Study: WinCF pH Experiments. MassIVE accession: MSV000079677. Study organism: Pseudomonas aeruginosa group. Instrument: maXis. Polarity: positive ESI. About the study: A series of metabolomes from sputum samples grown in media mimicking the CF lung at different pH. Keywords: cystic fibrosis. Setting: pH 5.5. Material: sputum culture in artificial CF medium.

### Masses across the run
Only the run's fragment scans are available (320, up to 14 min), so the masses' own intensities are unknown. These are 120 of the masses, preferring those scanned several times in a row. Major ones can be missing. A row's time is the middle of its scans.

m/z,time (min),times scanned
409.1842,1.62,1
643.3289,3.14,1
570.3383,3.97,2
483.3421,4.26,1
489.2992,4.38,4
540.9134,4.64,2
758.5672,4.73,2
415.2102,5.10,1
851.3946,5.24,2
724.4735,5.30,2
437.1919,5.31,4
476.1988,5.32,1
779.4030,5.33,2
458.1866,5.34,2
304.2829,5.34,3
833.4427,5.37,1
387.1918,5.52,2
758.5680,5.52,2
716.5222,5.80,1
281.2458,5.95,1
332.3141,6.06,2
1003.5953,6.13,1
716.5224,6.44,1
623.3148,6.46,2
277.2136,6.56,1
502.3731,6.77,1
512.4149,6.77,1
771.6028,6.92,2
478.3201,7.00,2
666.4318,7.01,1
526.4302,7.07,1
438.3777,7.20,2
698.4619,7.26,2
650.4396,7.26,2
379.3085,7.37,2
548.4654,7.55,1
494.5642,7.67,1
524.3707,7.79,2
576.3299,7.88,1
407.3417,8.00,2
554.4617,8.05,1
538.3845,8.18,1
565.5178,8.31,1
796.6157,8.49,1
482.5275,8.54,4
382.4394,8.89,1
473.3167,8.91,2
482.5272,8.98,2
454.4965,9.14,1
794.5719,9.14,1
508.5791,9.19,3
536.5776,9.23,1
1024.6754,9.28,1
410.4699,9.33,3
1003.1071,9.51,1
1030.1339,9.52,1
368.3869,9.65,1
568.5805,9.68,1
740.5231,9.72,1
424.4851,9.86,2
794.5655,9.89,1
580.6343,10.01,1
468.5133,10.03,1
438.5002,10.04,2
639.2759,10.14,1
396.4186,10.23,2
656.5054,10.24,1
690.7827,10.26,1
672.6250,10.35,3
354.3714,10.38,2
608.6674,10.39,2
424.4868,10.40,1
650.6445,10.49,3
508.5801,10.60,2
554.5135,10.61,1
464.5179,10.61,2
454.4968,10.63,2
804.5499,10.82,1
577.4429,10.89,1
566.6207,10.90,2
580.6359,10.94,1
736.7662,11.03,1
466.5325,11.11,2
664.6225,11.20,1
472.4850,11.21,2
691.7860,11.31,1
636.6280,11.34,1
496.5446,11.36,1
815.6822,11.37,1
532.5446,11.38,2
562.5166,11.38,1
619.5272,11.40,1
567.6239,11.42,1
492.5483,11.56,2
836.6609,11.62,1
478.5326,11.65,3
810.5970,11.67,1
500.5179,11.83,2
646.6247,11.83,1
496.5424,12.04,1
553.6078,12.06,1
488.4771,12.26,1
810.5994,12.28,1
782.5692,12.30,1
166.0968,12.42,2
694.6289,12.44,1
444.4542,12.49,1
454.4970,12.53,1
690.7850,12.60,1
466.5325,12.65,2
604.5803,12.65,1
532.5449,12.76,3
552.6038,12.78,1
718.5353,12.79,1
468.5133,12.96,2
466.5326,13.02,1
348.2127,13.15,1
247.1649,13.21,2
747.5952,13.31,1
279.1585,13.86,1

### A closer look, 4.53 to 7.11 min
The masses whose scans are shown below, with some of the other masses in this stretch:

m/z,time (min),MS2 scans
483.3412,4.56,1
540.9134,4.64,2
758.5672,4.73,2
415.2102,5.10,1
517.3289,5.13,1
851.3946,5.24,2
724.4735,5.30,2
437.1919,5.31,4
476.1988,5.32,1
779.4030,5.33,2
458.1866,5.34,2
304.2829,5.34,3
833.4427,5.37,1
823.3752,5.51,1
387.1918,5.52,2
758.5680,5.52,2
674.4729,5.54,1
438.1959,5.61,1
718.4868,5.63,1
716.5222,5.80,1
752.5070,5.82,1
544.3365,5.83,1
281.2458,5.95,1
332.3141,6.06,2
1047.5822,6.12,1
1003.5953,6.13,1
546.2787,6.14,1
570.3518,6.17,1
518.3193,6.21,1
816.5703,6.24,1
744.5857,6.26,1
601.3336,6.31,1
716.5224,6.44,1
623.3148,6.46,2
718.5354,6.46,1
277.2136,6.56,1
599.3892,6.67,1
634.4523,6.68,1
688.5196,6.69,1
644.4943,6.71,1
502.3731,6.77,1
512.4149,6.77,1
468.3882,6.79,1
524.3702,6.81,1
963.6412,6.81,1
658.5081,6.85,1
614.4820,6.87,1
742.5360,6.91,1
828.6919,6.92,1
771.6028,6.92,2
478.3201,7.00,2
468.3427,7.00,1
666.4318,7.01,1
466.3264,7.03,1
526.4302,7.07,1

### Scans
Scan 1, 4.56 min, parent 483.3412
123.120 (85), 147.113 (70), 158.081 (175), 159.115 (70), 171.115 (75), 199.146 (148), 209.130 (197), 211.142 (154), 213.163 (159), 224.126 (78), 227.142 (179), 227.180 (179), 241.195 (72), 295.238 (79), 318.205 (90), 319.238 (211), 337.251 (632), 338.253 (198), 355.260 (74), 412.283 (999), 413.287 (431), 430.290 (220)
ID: Formula C26H43NO6, ion [M+NH4]+. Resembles glycocholic acid (CC(CCC(=O)NCC(=O)O)C1CCC2C3C(O)CC4CC(O)CCC4(C)C3CC(O)C12C) but not peak for peak; possibly an isomer. (Steroids and steroid derivatives).
Annotated peaks: 147.113 C6H15N2O2+; 158.081 C7H12NO3+; 213.163 C16H21+; 227.142 C16H19O+; 227.180 C17H23+; 241.195 C18H25+; 295.238 C17H31N2O2+; 319.238 C19H31N2O2+; 337.251 C24H33O+; 412.283 C26H38NO3+

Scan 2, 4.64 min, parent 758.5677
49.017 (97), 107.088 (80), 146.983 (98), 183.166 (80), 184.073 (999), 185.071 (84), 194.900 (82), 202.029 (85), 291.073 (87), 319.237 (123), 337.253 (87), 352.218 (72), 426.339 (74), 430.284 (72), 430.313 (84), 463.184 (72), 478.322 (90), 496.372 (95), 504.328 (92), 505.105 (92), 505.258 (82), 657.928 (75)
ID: Lipid PC 34:2 (C42H80NO8P, [M+H]+); chains and positions are not fixed. Estimated probability 0.98.
Annotated peaks: 146.983 C4H4O4P+; 337.253 C24H33O+

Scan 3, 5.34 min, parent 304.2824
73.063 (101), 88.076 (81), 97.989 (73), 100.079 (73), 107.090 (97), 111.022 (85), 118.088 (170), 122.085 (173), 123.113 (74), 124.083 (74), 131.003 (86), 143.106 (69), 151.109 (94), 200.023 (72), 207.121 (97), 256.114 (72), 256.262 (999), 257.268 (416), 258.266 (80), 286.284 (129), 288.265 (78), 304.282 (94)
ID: Tentative composition C17H38NO3+. A better scan would help confirm this. Estimated probability 0.78.
Annotated peaks: 88.076 C4H10NO+; 143.106 C8H15O2+; 256.262 C16H34NO+

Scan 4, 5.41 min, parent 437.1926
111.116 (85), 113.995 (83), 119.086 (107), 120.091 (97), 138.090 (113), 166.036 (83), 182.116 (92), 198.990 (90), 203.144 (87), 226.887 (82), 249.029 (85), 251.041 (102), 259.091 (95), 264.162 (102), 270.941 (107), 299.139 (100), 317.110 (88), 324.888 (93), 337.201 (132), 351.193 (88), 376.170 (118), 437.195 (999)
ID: Tentative composition C24H30NaO6+. A better scan would help confirm this.

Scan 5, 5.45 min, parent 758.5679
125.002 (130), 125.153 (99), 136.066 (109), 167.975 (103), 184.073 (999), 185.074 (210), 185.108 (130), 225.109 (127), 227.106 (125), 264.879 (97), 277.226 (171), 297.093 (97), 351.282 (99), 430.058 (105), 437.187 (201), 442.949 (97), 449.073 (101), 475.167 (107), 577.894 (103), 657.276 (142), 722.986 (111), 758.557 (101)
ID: phosphatidylcholine; PC 34:2; C42H80NO8P; [M+H]+. Only the total of carbons and double bonds is known.
Annotated peaks: 227.106 C15H15O2+

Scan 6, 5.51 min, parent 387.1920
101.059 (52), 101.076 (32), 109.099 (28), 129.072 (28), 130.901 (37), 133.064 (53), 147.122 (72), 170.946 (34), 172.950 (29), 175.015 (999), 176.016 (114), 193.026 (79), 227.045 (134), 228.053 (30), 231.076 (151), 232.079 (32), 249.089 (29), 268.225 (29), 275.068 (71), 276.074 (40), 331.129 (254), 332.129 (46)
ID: Likely formula C21H26N2O5 ([M+H]+, ion C21H27N2O5+). A better scan would help confirm this. Estimated probability 0.76.
Annotated peaks: 101.059 C5H9O2+; 133.064 C9H9O+; 227.045 C12H7N2O3+; 231.076 C12H11N2O3+; 275.068 C13H11N2O5+; 331.129 C17H19N2O5+

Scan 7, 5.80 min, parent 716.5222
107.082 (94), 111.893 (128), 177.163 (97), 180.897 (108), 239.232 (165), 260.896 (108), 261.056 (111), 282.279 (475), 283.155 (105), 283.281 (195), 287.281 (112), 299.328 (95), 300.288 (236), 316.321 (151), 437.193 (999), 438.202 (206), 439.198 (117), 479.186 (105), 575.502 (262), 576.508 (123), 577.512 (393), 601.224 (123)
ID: Tentative composition C39H75NO8P+. Much of the strong signal is not assigned to this ion.

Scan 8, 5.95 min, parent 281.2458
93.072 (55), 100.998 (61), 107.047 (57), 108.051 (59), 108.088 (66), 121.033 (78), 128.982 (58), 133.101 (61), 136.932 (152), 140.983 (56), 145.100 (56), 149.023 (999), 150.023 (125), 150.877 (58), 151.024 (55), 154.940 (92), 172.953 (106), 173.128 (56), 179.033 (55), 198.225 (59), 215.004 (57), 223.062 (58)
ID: Tentative composition C18H33O2+. This spectrum alone may not be enough to confirm it. Much of the strong signal is not assigned to this ion.

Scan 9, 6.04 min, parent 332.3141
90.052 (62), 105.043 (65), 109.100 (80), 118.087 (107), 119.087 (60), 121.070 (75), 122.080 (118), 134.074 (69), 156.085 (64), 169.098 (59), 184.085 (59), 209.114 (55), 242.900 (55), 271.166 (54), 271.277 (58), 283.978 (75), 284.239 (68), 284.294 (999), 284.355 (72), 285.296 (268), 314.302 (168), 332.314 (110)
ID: Tentative composition C19H42NO3+. A better scan would help confirm this. Estimated probability 0.73.
Annotated peaks: 109.100 C8H13+; 118.087 C5H12NO2+; 122.080 C4H12NO3+; 284.294 C18H38NO+; 332.314 precursor

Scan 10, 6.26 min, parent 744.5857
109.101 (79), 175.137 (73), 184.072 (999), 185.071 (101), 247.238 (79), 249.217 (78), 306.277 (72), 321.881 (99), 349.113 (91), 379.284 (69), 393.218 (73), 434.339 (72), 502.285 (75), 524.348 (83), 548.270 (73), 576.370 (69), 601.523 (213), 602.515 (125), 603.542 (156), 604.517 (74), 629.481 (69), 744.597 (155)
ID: [M+H]+ of PC O-34:2, C42H82NO7P (rule-based lipid annotation).
Annotated peaks: 109.101 C8H13+; 306.277 C20H36NO+; 379.284 C23H39O4+; 393.218 C22H34O4P+; 434.339 C23H49NO4P+; 744.597 precursor

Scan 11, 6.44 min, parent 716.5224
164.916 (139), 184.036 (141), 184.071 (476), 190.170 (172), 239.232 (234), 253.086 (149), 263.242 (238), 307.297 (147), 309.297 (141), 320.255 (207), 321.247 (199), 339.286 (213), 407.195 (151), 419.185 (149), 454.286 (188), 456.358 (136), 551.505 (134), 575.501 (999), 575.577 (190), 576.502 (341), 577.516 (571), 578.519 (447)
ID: Ion formula C39H75NO8P+; adduct and structure open.

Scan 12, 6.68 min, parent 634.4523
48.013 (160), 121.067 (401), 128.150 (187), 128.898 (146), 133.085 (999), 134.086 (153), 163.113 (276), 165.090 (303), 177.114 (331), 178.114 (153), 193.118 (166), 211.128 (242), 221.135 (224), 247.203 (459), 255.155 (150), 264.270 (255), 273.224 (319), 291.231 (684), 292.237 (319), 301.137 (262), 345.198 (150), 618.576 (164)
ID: Ion formula C33H64NO10+; adduct and structure open. A better scan would help confirm this.

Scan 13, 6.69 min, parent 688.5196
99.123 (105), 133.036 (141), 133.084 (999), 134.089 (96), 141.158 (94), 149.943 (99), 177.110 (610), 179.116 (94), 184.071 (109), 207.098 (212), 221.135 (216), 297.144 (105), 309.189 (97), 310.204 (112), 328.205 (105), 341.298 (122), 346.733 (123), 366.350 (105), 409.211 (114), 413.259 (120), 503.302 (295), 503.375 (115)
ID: Tentative composition C34H74NO12+. A better scan would help confirm this.

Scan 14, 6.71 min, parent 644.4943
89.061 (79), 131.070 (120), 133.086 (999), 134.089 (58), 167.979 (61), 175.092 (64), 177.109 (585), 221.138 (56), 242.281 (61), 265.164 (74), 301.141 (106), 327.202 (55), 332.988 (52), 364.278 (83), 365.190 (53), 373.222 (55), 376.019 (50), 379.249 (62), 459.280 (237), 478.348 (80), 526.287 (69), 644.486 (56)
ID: Tentatively CCCCCCCCCCCCOCCOCCOCCOCCOCCOCCOCCOCCOCCOCCO or a related isomer (C32H66O11, [M+NH4]+). Estimated probability 0.70. Likely class: Organooxygen compounds.
Annotated peaks: 131.070 C6H11O3+; 133.086 C6H13O3+; 221.138 C10H21O5+; 265.164 C12H25O6+; 327.202 C14H31O8+; 459.280 C20H43O11+

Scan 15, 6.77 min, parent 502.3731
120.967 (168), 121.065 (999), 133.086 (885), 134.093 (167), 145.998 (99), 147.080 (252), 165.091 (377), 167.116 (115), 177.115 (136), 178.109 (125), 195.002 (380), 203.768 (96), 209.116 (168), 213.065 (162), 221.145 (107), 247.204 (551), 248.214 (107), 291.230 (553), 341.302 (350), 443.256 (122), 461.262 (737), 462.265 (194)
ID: Tentative composition C27H52NO7+. Estimated probability 0.87.
Annotated peaks: 121.065 C8H9O+; 147.080 C10H11O+; 165.091 C10H13O2+; 177.115 C11H15NO+•; 209.116 C12H17O3+; 248.214 C17H28O+•; 341.302 C21H41O3+
Chance of each structure for C27H48O7 [M+NH4]+: CCCCCCCCCc1ccc(OCCOCCOCCOCCOCCOCCO)cc1: 0.45; something else: 0.55

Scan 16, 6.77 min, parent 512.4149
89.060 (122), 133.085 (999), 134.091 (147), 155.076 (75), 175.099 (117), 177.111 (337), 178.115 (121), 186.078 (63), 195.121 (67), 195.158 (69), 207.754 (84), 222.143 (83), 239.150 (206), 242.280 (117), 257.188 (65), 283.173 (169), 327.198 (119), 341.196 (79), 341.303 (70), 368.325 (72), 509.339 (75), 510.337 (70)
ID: Tentative composition C26H58NO8+. Estimated probability 0.57.
Annotated peaks: 89.060 C4H9O2+; 133.085 C6H13O3+; 175.099 C11H13NO+•; 239.150 C10H23O6+; 283.173 C12H27O7+
Chance of each structure for C26H54O8 [M+NH4]+: Dodecylheptaglycol, CCCCCCCCCCCCOCCOCCOCCOCCOCCOCCOCCO: 0.38; something else: 0.62

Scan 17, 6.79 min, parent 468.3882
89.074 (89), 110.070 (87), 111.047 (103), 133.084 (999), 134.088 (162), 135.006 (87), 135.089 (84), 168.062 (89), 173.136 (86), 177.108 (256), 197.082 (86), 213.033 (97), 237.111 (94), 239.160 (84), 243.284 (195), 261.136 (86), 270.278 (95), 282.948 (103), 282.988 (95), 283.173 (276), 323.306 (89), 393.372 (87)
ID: Likely formula C24H50O7 ([M+NH4]+, ion C24H54NO7+). Much of the strong signal is not assigned to this ion.

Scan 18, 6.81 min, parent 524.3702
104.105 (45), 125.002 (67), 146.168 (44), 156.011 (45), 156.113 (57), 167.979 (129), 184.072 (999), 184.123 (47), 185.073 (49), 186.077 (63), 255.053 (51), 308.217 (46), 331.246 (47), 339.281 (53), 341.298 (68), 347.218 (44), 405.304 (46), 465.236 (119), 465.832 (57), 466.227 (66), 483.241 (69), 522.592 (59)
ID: Level 3: LPC 18:0 | C26H54NO7P | [M+H]+.

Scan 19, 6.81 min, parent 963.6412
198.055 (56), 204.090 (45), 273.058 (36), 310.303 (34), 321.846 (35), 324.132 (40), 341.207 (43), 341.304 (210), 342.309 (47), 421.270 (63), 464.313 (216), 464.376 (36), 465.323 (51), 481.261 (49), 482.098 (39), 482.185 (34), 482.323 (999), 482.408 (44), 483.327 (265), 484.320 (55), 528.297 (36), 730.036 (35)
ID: Tentative composition C46H97N2O14P2+. A better scan would help confirm this. Estimated probability 0.78.
Annotated peaks: 198.055 C12H8NO2+; 341.304 C21H41O3+

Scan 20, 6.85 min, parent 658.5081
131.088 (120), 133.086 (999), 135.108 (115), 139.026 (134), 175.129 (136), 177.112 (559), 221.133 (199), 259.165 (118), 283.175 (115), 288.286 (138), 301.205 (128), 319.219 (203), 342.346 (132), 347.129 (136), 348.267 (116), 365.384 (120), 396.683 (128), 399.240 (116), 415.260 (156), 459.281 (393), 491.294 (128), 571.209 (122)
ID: Tentative composition C33H72NO11+. Estimated probability 0.57.
Annotated peaks: 133.086 C6H13O3+; 177.112 C8H17O4+; 221.133 C17H17+; 283.175 C12H27O7+; 301.205 C19H27NO2+•; 348.267 C25H34N+; 459.281 C20H43O11+
Chance of each structure for C33H68O11 [M+NH4]+: C13-Alcohol-10-ethoxylate, CCCCCCCCCCCCCOCCOCCOCCOCCOCCOCCOCCOCCOCCOCCO: 0.19; something else: 0.81

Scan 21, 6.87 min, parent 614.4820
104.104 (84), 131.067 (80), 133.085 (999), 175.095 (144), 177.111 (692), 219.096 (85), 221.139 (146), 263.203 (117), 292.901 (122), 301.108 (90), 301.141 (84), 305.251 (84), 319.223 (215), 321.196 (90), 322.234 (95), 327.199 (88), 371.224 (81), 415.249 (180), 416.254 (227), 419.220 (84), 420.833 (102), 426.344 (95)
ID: Tentative composition C31H68NO10+. Estimated probability 0.57.
Annotated peaks: 133.085 C6H13O3+; 177.111 C8H17O4+; 221.139 C10H21O5+; 327.199 C14H31O8+
Chance of each structure for C31H64O10 [M+NH4]+: CCCCCCCCCCCCCOCCOCCOCCOCCOCCOCCOCCOCCOCCO: 0.20; CC(C)CCCCCCCCCCOCCOCCOCCOCCOCCOCCOCCOCCOCCO: 0.03; something else: 0.77

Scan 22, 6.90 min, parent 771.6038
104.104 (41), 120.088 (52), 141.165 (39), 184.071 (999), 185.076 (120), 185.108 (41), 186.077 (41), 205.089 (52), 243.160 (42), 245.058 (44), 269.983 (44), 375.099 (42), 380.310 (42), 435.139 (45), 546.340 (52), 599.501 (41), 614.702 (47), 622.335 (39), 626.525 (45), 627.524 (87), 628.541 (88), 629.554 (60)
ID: Likely formula C43H83N2O7P ([M+H]+, ion C43H84N2O7P+).

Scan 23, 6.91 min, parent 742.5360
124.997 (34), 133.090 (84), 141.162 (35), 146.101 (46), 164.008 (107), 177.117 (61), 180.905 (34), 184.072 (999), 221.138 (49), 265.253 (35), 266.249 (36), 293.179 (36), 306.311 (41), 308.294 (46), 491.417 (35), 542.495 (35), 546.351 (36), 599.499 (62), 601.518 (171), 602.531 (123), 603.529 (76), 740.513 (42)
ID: Tentative composition C41H77NO8P+. Estimated probability 0.86. Likely class: Glycerophospholipids.
Annotated peaks: 308.294 C20H38NO+; 599.499 C39H67O4+; 601.518 C39H69O4+

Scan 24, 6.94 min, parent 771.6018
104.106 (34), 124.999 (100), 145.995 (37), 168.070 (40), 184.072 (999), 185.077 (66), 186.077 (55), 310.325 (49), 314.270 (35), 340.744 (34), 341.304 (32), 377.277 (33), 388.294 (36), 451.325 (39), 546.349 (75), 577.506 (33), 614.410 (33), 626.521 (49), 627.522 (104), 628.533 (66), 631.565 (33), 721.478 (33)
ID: Probably SM 38:3;O3, C43H83N2O7P, as [M+H]+. Estimated probability 0.74.

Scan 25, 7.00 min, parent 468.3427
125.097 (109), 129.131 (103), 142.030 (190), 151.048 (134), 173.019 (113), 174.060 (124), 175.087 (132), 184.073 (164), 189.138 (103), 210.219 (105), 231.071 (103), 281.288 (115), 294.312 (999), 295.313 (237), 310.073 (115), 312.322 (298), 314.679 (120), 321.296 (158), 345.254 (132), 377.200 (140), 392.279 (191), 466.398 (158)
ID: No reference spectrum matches. No formula scored well. Small ions: 125.097 C8H13O+.

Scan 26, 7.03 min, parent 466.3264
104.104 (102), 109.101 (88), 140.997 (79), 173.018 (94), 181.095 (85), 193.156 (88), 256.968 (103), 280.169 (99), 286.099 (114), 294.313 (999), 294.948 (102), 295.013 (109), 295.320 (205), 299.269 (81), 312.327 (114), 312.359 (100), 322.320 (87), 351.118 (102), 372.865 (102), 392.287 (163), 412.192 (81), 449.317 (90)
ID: Tentative composition C23H49NO6P+. A better scan would help confirm this.

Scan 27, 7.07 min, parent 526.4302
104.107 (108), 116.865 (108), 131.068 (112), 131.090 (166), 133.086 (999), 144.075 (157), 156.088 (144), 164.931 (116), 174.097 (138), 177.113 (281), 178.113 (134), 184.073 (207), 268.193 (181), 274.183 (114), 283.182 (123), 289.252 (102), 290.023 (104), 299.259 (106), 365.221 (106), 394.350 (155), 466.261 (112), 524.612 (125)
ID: Tentative composition C27H60NO8+. A better scan would help confirm this.

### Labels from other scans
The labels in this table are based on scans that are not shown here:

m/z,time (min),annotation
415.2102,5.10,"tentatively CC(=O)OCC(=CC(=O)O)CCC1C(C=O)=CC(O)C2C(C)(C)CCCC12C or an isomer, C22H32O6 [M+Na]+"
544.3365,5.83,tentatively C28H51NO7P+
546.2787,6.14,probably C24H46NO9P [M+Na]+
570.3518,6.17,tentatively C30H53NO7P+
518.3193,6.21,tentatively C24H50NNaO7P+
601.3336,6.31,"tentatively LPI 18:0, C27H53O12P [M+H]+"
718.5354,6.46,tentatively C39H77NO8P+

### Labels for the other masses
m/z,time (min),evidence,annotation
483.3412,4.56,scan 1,"tentatively glycocholic acid or an isomer, C26H43NO6 [M+NH4]+"
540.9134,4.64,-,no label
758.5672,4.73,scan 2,"PC 34:2, C42H80NO8P [M+H]+"
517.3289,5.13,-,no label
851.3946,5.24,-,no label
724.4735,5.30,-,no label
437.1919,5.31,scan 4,tentatively C24H30NaO6+
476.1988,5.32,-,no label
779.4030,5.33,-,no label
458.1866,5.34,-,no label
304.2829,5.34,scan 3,tentatively C17H38NO3+
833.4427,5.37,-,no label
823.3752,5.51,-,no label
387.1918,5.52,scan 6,probably C21H26N2O5 [M+H]+
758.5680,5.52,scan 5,"PC 34:2, C42H80NO8P [M+H]+"
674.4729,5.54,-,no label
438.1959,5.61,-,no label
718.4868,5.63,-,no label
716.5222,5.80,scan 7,tentatively C39H75NO8P+ (the spectrum may be mixed)
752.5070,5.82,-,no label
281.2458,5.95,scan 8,tentatively C18H33O2+ (the spectrum may be mixed)
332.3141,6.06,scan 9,tentatively C19H42NO3+
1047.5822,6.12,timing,probably [2M+H]+ of the molecule that gives 546.2787 (C24H46NO9P)
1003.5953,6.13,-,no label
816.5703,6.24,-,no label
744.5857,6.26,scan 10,"PC O-34:2, C42H82NO7P [M+H]+"
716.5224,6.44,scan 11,probably C39H75NO8P+
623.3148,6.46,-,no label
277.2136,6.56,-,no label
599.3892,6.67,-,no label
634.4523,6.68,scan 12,probably C33H64NO10+
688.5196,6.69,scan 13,tentatively C34H74NO12+
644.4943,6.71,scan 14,"tentatively CCCCCCCCCCCCOCCOCCOCCOCCOCCOCCOCCOCCOCCOCCO or an isomer, C32H66O11 [M+NH4]+, usually a lab contaminant"
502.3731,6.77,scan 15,tentatively C27H52NO7+
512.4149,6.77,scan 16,tentatively C26H58NO8+
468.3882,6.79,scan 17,probably C24H50O7 [M+NH4]+ (the spectrum may be mixed)
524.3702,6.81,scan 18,"LPC 18:0, C26H54NO7P [M+H]+"
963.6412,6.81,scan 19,tentatively C46H97N2O14P2+
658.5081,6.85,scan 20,tentatively C33H72NO11+
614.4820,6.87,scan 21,tentatively C31H68NO10+
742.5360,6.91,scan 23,tentatively C41H77NO8P+
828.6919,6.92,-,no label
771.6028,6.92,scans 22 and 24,"likely SM 38:3;O3, C43H83N2O7P [M+H]+"
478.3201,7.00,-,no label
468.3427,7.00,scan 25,no label
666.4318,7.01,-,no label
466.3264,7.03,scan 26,tentatively C23H49NO6P+
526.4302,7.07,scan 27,tentatively C27H60NO8+

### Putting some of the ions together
- At 6.14 min, 2 masses probably come from one molecule, C24H46NO9P: 546.2787 [M+Na]+ and 1047.5822 [2M+H]+.